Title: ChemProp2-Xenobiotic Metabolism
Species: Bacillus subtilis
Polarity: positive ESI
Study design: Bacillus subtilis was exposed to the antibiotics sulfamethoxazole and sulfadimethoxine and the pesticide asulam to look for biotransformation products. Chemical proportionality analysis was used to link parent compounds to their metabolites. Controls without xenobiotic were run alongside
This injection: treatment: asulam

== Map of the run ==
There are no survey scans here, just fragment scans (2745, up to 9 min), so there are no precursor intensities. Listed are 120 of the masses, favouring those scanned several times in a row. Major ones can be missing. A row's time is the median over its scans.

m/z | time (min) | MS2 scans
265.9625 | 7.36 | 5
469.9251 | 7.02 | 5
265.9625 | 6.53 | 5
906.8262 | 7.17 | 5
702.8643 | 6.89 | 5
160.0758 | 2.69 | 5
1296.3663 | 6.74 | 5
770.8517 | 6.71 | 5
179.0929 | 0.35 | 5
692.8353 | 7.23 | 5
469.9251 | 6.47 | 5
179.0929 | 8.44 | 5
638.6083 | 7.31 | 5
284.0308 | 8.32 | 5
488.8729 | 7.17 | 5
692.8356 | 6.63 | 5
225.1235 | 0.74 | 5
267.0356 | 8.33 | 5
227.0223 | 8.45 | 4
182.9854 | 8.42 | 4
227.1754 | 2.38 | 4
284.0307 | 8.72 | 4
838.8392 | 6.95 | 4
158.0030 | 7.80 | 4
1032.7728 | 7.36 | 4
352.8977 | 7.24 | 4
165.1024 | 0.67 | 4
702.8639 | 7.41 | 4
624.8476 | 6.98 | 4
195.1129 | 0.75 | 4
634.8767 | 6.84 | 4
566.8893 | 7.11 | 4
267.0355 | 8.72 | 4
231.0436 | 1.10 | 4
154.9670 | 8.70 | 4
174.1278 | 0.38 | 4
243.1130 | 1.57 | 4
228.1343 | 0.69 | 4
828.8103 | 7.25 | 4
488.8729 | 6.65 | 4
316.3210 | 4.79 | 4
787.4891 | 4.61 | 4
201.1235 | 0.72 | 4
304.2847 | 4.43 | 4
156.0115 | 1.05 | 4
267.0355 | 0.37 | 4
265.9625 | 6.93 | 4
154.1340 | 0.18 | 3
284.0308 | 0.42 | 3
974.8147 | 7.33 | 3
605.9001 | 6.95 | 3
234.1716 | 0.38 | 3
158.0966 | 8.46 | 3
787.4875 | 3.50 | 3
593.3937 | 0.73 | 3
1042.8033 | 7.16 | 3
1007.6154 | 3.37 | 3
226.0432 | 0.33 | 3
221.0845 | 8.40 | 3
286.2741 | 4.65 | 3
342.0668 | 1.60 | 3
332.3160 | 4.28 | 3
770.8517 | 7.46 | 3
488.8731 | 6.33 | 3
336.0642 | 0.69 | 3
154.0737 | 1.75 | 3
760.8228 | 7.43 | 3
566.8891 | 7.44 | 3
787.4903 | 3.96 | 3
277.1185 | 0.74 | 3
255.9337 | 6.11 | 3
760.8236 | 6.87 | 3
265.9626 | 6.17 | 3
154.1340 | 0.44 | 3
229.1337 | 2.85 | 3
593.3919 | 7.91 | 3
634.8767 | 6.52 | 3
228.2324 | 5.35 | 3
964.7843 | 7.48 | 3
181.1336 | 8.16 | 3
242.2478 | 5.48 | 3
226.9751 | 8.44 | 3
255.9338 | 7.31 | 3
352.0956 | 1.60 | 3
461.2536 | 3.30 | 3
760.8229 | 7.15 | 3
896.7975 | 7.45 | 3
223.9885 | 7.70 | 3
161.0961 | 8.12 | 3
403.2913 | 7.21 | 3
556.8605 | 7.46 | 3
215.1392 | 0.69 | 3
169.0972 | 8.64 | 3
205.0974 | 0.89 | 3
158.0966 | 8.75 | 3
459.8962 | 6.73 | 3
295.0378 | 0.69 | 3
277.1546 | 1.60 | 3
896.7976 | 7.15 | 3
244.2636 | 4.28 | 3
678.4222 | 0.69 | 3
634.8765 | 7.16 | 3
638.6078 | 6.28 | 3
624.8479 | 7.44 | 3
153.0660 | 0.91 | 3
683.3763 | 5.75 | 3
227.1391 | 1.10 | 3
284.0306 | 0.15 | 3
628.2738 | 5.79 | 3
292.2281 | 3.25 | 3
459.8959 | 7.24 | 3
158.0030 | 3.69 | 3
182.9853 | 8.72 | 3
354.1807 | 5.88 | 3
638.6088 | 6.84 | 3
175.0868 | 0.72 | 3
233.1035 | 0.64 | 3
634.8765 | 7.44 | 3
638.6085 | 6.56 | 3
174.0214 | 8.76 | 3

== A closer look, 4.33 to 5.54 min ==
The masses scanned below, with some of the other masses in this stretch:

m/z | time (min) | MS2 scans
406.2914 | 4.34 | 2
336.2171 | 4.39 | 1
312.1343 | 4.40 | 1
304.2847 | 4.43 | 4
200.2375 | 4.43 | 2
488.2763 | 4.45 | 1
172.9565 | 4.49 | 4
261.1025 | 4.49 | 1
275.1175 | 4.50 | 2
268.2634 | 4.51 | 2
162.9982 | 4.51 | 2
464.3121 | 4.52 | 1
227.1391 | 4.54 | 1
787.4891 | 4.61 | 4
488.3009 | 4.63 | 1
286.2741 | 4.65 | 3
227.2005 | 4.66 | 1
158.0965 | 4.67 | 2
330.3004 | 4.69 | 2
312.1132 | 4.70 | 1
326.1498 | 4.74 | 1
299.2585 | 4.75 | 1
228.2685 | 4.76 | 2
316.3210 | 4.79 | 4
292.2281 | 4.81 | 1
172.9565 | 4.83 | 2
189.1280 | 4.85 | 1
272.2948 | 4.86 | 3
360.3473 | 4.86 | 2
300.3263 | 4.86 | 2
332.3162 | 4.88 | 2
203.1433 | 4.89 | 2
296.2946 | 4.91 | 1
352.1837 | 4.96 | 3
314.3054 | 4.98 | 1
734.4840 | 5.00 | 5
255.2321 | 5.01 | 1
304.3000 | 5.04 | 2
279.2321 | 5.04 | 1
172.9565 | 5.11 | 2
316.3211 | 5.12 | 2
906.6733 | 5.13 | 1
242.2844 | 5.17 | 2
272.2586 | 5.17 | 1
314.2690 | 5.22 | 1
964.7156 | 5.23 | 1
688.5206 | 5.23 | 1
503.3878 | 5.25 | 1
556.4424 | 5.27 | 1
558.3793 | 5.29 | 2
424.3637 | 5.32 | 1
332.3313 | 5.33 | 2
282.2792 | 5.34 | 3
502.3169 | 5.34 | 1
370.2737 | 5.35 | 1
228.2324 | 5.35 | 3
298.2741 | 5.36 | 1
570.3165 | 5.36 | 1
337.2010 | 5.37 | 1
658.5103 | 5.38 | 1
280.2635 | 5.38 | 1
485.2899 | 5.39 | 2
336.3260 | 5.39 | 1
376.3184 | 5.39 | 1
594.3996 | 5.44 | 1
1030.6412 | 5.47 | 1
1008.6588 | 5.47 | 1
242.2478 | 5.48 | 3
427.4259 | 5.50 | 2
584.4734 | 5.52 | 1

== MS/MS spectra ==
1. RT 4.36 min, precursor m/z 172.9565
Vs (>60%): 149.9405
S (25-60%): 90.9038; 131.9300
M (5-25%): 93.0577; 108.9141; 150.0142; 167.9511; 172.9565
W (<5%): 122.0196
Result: Likely inorganic or metal-containing ion.

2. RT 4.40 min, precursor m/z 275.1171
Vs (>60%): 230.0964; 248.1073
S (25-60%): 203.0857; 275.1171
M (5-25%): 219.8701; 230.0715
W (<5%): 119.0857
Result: Precursor loses HCN to 248.1073, CH3NO to 230.0964. Candidate ion formulas, none certain: C10H19N4O3S+ 0.56. Top candidate: [M+H]+ of C10H18N4O3S. If C10H19N4O3S+: fragment formulas: 248.1073 C9H18N3O3S+, 230.0964 C9H16N3O2S+, 203.0857 C8H15N2O2S+. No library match.

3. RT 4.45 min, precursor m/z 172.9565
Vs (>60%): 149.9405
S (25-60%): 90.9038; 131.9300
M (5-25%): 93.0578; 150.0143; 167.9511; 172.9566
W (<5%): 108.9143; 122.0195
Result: Likely inorganic or metal-containing ion.

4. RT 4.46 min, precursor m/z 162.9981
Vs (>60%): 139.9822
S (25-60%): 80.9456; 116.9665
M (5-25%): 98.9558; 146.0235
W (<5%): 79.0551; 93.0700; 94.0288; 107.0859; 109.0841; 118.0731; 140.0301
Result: Likely inorganic or metal-containing ion.

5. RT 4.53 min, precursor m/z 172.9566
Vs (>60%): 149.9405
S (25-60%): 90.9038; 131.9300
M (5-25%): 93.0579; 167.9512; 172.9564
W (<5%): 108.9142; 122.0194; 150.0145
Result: Likely inorganic or metal-containing ion.

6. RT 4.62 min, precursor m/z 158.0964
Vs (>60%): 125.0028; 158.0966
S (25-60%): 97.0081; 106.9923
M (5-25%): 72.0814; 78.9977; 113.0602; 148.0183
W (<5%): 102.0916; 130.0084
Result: Ion formula probably C11H12N+. May be an in-source fragment. Some main peaks are unassigned, so the spectrum may be mixed.

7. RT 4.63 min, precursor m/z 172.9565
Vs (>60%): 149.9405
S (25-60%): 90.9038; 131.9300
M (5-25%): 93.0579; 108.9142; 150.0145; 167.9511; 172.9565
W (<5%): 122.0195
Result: Likely inorganic or metal-containing ion.

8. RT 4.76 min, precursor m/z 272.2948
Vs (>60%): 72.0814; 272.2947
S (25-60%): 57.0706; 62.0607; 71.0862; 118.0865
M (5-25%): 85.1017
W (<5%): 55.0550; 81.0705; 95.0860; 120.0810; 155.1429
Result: Likely formula C17H37NO ([M+H]+, ion C17H38NO+).
Structure candidates for C17H37NO [M+H]+, most likely first: CCCCCCCCCCCCCC(C)NCCO (in silico) 0.11 | 1-(pentadecan-2-ylamino)ethanol, CCCCCCCCCCCCCC(C)NC(C)O 0.09 | not listed 0.80
Peak assignments: 55.0550 C4H7+ | 57.0706 C4H9+ | 62.0607 C2H8NO+ | 71.0862 C5H11+ | 72.0814 C4H10N+ | 85.1017 C6H13+ | 95.0860 C7H11+ | 272.2947 C17H38NO+ precursor

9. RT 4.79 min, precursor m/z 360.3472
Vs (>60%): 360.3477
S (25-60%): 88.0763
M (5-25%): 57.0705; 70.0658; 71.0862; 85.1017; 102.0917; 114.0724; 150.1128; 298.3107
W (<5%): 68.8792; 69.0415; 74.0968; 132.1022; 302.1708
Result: Ion formula probably C21H46NO3+.
Peak assignments: 57.0705 C4H9+ | 70.0658 C4H8N+ | 71.0862 C5H11+ | 74.0968 C4H12N+ | 85.1017 C6H13+ | 88.0763 C4H10NO+ | 102.0917 C5H12NO+ | 132.1022 C6H14NO2+ | 150.1128 C6H16NO3+ | 298.3107 C19H40NO+ (loss of C2H6O2) | 360.3477 C21H46NO3+ precursor

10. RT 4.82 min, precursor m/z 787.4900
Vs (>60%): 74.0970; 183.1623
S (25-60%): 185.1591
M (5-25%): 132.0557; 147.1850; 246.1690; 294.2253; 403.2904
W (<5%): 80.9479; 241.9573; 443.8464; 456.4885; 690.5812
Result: By mass alone: 132.0557 C7H6N3+, 74.0970 C4H12N+. No formula scored well. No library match.

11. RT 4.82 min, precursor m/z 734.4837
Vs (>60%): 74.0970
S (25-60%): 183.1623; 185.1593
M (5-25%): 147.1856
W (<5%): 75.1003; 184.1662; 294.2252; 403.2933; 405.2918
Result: Tentatively C10:0 N-Acyl Tryptophan, CCCCCCCCCC(=O)NC(Cc1c[nH]c2ccccc12)C(=O)O (C21H30N2O3, [2M+NH4]+). This ion alone may not settle the call.
Peak assignments: 74.0970 C4H12N+

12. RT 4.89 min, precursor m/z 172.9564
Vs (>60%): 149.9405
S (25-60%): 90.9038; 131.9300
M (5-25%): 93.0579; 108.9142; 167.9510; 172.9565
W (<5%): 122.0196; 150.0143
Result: Likely inorganic or metal-containing ion.

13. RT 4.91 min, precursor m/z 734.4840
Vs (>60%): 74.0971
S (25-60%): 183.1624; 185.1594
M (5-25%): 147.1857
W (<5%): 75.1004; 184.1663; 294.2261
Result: Tentatively C10:0 N-Acyl Tryptophan, CCCCCCCCCC(=O)NC(Cc1c[nH]c2ccccc12)C(=O)O (C21H30N2O3, [2M+NH4]+). This ion alone may not settle the call.
Peak assignments: 74.0971 C4H12N+

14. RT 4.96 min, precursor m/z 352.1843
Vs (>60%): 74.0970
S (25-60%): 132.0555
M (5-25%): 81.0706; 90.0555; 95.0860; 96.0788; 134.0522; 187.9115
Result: By mass alone: 132.0555 C7H6N3+, 95.0860 C7H11+, 90.0555 C3H8NO2+. No formula scored well. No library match.

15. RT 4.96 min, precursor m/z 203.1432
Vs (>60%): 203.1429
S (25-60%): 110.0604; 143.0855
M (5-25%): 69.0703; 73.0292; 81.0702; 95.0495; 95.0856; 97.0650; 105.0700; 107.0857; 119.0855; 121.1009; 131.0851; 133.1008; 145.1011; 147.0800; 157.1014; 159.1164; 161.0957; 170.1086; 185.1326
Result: Composition C14H19O+; not identified further.
Peak assignments: 69.0703 C5H9+ | 81.0702 C6H9+ | 95.0495 C6H7O+ | 95.0856 C7H11+ | 97.0650 C6H9O+ | 105.0700 C8H9+ (loss of C6H10O) | 107.0857 C8H11+ (loss of C6H8O) | 119.0855 C9H11+ (loss of C5H8O) | 121.1009 C9H13+ (loss of C5H6O) | 131.0851 C10H11+ (loss of C4H8O) | 133.1008 C10H13+ (loss of C4H6O) | 143.0855 C11H11+ (loss of C3H8O) | 145.1011 C11H13+ (loss of C3H6O) | 147.0800 C10H11O+ (loss of C4H8) | 157.1014 C12H13+ (loss of C2H6O) | 159.1164 C12H15+ (loss of C2H4O) | 161.0957 C11H13O+ (loss of C3H6) | 170.1086 C13H14+• | 185.1326 C14H17+ (loss of H2O) | 203.1429 C14H19O+ precursor

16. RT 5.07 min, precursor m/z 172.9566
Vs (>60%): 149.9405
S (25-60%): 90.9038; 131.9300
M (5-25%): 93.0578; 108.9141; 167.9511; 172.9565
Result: Likely inorganic or metal-containing ion.

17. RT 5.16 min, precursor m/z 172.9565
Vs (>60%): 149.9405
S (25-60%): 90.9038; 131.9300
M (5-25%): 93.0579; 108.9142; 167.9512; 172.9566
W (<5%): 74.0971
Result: Likely inorganic or metal-containing ion.

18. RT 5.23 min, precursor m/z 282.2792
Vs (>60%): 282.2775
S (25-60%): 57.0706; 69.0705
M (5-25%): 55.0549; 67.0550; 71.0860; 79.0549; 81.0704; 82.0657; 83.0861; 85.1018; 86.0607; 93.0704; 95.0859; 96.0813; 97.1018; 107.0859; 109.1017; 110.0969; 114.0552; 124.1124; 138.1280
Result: By mass alone: 138.1280 C9H16N+, 124.1124 C8H14N+, 110.0969 C7H12N+, 109.1017 C8H13+, 97.1018 C7H13+, 96.0813 C6H10N+, 95.0859 C7H11+, 83.0861 C6H11+, 82.0657 C5H8N+, 81.0704 C6H9+, 71.0860 C5H11+, 69.0705 C5H9+. No formula scored well. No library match.

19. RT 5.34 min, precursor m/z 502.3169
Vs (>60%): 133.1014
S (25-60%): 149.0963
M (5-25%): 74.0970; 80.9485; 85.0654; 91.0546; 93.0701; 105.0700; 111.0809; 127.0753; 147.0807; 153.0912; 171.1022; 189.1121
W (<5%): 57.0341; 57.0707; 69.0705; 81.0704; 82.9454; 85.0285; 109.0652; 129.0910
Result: [M+NH4]+ of C29H40O6, probably CCCc1ccc(C2OC(C(O)CO)C3OC(c4ccc(CCC)cc4)OC(CCC)C3O2)cc1. Likely class: Benzene and substituted derivatives.
Structure candidates for C29H40O6 [M+NH4]+, most likely first: CCCc1ccc(C2OC(C(O)CO)C3OC(c4ccc(CCC)cc4)OC(CCC)C3O2)cc1 0.79 | not listed 0.21
Peak assignments: 57.0341 C3H5O+ | 57.0707 C4H9+ | 69.0705 C5H9+ | 81.0704 C6H9+ | 85.0654 C5H9O+ | 91.0546 C7H7+ benzyl/tropylium | 93.0701 C7H9+ | 105.0700 C8H9+ | 109.0652 C7H9O+ | 111.0809 C7H11O+ | 127.0753 C7H11O2+ | 133.1014 C10H13+ | 147.0807 C10H11O+ | 149.0963 C10H13O+ | 153.0912 C9H13O2+ | 171.1022 C9H15O3+ | 189.1121 C9H17O4+

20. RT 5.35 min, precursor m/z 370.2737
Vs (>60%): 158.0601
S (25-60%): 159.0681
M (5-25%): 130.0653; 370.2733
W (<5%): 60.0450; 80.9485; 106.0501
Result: Candidate ion formulas, none certain: C24H36NO2+ 0.62. Top candidate: [M+H]+ of C24H35NO2. If C24H36NO2+: fragment formulas: 158.0601 C10H8NO+, 130.0653 C9H8N+. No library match.

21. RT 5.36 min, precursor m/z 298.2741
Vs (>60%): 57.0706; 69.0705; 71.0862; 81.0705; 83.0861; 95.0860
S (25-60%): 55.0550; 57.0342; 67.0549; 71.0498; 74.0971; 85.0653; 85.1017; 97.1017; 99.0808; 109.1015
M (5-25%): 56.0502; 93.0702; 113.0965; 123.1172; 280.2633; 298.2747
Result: Likely formula C18H35NO2 ([M+H]+, ion C18H36NO2+).
Peak assignments: 55.0550 C4H7+ | 56.0502 C3H6N+ | 57.0342 C3H5O+ | 57.0706 C4H9+ | 67.0549 C5H7+ | 69.0705 C5H9+ | 71.0498 C4H7O+ | 71.0862 C5H11+ | 74.0971 C4H12N+ | 81.0705 C6H9+ | 83.0861 C6H11+ | 85.0653 C5H9O+ | 85.1017 C6H13+ | 93.0702 C7H9+ | 95.0860 C7H11+ | 97.1017 C7H13+ | 99.0808 C6H11O+ | 109.1015 C8H13+ | 113.0965 C7H13O+ | 123.1172 C9H15+ | 280.2633 C18H34NO+ (loss of H2O) | 298.2747 C18H36NO2+ precursor

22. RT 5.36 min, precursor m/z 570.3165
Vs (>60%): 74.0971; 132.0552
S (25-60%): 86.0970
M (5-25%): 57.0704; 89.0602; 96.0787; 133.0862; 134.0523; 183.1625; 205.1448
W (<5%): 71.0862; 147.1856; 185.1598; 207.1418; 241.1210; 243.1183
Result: By mass alone: 133.0862 C6H13O3+, 89.0602 C4H9O2+, 86.0970 C5H12N+, 57.0704 C4H9+. Possible markers: 86.0970 (leucine or isoleucine immonium). No formula scored well. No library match.

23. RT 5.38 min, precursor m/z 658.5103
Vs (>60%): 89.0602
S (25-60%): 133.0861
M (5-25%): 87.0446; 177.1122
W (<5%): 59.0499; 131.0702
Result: Likely formula C33H68O11 ([M+NH4]+, ion C33H72NO11+). Likely class: Organooxygen compounds.
Structure candidates for C33H68O11 [M+NH4]+, most likely first: C13-Alcohol-10-ethoxylate, CCCCCCCCCCCCCOCCOCCOCCOCCOCCOCCOCCOCCOCCOCCO 0.23 | CCCCCCCCCCCC(C)OCCOCCOCCOCCOCCOCCOCCOCCOCCOCCO 0.20 | CC(C)CCCCCCCCCCOCCOCCOCCOCCOCCOCCOCCOCCOCCOCCO 0.05 | not listed 0.52
Peak assignments: 87.0446 C4H7O2+ | 89.0602 C4H9O2+ | 133.0861 C6H13O3+ | 177.1122 C8H17O4+

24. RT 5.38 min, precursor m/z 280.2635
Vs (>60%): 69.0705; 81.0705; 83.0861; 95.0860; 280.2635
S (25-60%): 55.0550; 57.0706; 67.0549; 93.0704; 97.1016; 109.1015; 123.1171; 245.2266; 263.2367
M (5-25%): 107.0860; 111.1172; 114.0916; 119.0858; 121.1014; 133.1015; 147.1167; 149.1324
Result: Appears at about the same time as scan 21, and together they fit one molecule, C18H35NO2, as [M+H]+ there and [M+H-H2O]+ here. Without that clue: A weak lead: FA 18:2 amide, C18H33NO, [M+H]+.
Peak assignments: 55.0550 C4H7+ | 57.0706 C4H9+ | 67.0549 C5H7+ | 69.0705 C5H9+ | 81.0705 C6H9+ | 83.0861 C6H11+ | 93.0704 C7H9+ | 95.0860 C7H11+ | 97.1016 C7H13+ | 107.0860 C8H11+ | 109.1015 C8H13+ | 111.1172 C8H15+ | 114.0916 C6H12NO+ | 119.0858 C9H11+ | 121.1014 C9H13+ | 123.1171 C9H15+ | 133.1015 C10H13+ | 147.1167 C11H15+ | 149.1324 C11H17+ | 245.2266 C18H29+ (loss of H2O + NH3) | 263.2367 C18H31O+ (loss of NH3) | 280.2635 C18H34NO+ precursor

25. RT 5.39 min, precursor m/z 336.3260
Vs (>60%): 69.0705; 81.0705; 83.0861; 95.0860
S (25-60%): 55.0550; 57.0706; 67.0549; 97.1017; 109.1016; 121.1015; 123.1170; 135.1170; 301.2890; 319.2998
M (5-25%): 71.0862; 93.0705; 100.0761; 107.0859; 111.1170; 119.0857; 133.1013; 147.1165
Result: A weak lead: FA 22:2 amide, C22H41NO, [M+H]+.
Peak assignments: 55.0550 C4H7+ | 57.0706 C4H9+ | 67.0549 C5H7+ | 69.0705 C5H9+ | 71.0862 C5H11+ | 81.0705 C6H9+ | 83.0861 C6H11+ | 93.0705 C7H9+ | 95.0860 C7H11+ | 97.1017 C7H13+ | 100.0761 C5H10NO+ | 107.0859 C8H11+ | 109.1016 C8H13+ | 111.1170 C8H15+ | 119.0857 C9H11+ | 121.1015 C9H13+ | 123.1170 C9H15+ | 133.1013 C10H13+ | 135.1170 C10H15+ | 147.1165 C11H15+ | 301.2890 C22H37+ (loss of H2O + NH3) | 319.2998 C22H39O+ (loss of NH3)

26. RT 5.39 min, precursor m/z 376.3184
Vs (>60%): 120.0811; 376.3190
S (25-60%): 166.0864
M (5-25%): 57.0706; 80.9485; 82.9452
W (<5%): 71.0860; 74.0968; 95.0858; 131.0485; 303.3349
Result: Ion formula probably C22H43NNaO2+. This ion alone may not settle the call.
Peak assignments: 57.0706 C4H9+ | 74.0968 C4H12N+ | 120.0811 C8H10N+ | 376.3190 C22H43NNaO2+ precursor

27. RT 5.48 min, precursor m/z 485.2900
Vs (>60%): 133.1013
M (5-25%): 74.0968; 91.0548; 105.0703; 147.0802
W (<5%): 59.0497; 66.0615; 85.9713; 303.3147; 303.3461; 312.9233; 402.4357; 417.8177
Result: Elutes with scan 19, and together they fit one molecule, C29H40O6, as [M+NH4]+ there and [M+H]+ here. [M+H]+ of C29H40O6, probably CCCc1ccc(C2OC(C(O)CO)C3OC(c4ccc(CCC)cc4)OC(CCC)C3O2)cc1. Likely class: Benzene and substituted derivatives.
Structure candidates for C29H40O6 [M+H]+, most likely first: CCCc1ccc(C2OC(C(O)CO)C3OC(c4ccc(CCC)cc4)OC(CCC)C3O2)cc1 0.84 | not listed 0.16
Peak assignments: 91.0548 C7H7+ benzyl/tropylium | 105.0703 C8H9+ | 133.1013 C10H13+ | 147.0802 C10H11O+

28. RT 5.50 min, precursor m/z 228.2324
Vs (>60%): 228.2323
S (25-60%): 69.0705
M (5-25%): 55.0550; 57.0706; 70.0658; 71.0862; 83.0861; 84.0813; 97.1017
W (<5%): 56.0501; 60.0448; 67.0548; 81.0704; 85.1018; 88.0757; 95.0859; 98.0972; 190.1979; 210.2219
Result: Likely formula C14H29NO ([M+H]+, ion C14H30NO+).
Peak assignments: 55.0550 C4H7+ | 56.0501 C3H6N+ | 57.0706 C4H9+ | 60.0448 C2H6NO+ | 67.0548 C5H7+ | 69.0705 C5H9+ | 70.0658 C4H8N+ | 71.0862 C5H11+ | 81.0704 C6H9+ | 83.0861 C6H11+ | 84.0813 C5H10N+ | 85.1018 C6H13+ | 88.0757 C4H10NO+ | 95.0859 C7H11+ | 97.1017 C7H13+ | 98.0972 C6H12N+ | 210.2219 C14H28N+ (loss of H2O) | 228.2323 C14H30NO+ precursor

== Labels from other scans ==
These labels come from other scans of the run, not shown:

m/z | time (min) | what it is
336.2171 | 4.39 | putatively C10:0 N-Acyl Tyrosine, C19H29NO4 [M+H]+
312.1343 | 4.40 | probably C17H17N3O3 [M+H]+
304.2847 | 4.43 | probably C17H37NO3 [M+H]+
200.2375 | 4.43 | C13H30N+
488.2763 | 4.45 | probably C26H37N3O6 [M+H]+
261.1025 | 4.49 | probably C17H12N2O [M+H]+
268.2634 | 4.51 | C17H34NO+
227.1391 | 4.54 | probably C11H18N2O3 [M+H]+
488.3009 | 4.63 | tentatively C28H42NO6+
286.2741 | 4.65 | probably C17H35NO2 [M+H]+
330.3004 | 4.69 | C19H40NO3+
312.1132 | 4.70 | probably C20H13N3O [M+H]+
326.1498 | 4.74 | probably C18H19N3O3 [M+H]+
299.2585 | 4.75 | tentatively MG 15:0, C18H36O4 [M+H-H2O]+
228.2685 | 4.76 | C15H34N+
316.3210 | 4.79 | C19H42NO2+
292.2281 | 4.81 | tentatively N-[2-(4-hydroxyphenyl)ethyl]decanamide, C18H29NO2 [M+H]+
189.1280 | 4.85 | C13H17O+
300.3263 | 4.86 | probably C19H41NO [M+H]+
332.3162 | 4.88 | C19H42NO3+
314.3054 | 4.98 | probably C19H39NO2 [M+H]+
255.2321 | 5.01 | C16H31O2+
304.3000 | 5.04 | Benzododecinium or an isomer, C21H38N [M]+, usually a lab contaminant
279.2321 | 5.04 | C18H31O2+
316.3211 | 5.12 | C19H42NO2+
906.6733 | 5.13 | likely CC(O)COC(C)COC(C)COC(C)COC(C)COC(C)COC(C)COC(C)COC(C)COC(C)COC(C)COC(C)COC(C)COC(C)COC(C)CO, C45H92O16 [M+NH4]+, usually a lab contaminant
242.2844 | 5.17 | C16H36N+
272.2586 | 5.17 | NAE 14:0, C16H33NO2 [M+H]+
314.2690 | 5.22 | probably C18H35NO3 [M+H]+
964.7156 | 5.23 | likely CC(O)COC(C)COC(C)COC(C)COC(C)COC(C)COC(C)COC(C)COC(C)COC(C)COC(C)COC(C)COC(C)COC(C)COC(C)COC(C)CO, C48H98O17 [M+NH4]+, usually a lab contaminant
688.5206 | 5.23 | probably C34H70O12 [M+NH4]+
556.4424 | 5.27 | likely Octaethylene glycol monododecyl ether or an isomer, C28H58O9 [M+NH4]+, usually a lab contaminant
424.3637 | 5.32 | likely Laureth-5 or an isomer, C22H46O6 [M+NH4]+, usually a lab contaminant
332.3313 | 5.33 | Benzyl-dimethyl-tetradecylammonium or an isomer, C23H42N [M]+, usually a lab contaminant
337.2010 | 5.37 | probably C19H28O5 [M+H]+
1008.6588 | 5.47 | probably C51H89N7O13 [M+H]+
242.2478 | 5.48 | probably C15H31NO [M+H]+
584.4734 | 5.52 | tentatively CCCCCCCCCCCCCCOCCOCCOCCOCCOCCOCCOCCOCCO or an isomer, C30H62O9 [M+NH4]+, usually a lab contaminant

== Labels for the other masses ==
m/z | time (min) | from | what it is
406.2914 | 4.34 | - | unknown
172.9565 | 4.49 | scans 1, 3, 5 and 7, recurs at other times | probably an inorganic or metal-containing ion (perhaps background, or a peak's tail)
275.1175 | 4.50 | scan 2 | unknown
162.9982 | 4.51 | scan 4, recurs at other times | probably an inorganic or metal-containing ion (perhaps background, or a peak's tail)
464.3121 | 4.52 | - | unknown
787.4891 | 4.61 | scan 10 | unknown
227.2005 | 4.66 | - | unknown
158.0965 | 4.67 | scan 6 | tentatively C11H12N+ (the spectrum may be mixed)
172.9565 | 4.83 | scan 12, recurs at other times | probably an inorganic or metal-containing ion (perhaps background, or a peak's tail)
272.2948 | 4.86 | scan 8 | probably C17H37NO [M+H]+
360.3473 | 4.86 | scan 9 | tentatively C21H46NO3+
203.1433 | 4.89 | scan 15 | C14H19O+
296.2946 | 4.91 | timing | probably [M+H-H2O]+ of the molecule that gives 314.3054 (C19H39NO2)
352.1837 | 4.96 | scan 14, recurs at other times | unknown (perhaps background, or a peak's tail)
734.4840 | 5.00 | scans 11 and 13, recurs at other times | tentatively C10:0 N-Acyl Tryptophan, C21H30N2O3 [2M+NH4]+ (perhaps background, or a peak's tail)
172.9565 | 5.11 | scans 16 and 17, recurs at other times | probably an inorganic or metal-containing ion (perhaps background, or a peak's tail)
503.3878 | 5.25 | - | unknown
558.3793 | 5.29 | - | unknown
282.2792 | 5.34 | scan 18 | unknown
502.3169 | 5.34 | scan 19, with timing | probably [M+NH4]+ of the molecule that gives 485.2899 (C29H40O6)
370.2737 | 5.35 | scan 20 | unknown
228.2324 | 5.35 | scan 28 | probably C14H29NO [M+H]+
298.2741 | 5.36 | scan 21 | probably C18H35NO2 [M+H]+
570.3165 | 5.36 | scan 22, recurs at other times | unknown (perhaps background, or a peak's tail)
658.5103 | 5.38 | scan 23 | probably C33H68O11 [M+NH4]+
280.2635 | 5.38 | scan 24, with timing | tentatively FA 18:2 amide, C18H33NO [M+H]+, though it may just be [M+H-H2O]+ of the molecule that gives 298.2741 (C18H35NO2)
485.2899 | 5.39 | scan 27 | likely CCCc1ccc(C2OC(C(O)CO)C3OC(c4ccc(CCC)cc4)OC(CCC)C3O2)cc1, C29H40O6 [M+H]+
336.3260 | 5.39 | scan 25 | tentatively FA 22:2 amide, C22H41NO [M+H]+, usually a lab contaminant
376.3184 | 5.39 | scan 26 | tentatively C22H43NNaO2+
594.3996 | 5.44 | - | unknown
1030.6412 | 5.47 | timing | probably [M+Na]+ of the molecule that gives 1008.6588 (C51H89N7O13)
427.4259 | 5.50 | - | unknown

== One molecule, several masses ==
- At 4.98 min, 2 masses probably come from one molecule, C19H39NO2: 314.3054 [M+H]+ and 296.2946 [M+H-H2O]+.
- At 5.39 min, 2 masses probably come from one molecule, likely CCCc1ccc(C2OC(C(O)CO)C3OC(c4ccc(CCC)cc4)OC(CCC)C3O2)cc1 (C29H40O6): 485.2899 [M+H]+ and 502.3169 [M+NH4]+.
- At 5.47 min, 2 masses probably come from one molecule, C51H89N7O13: 1008.6588 [M+H]+ and 1030.6412 [M+Na]+.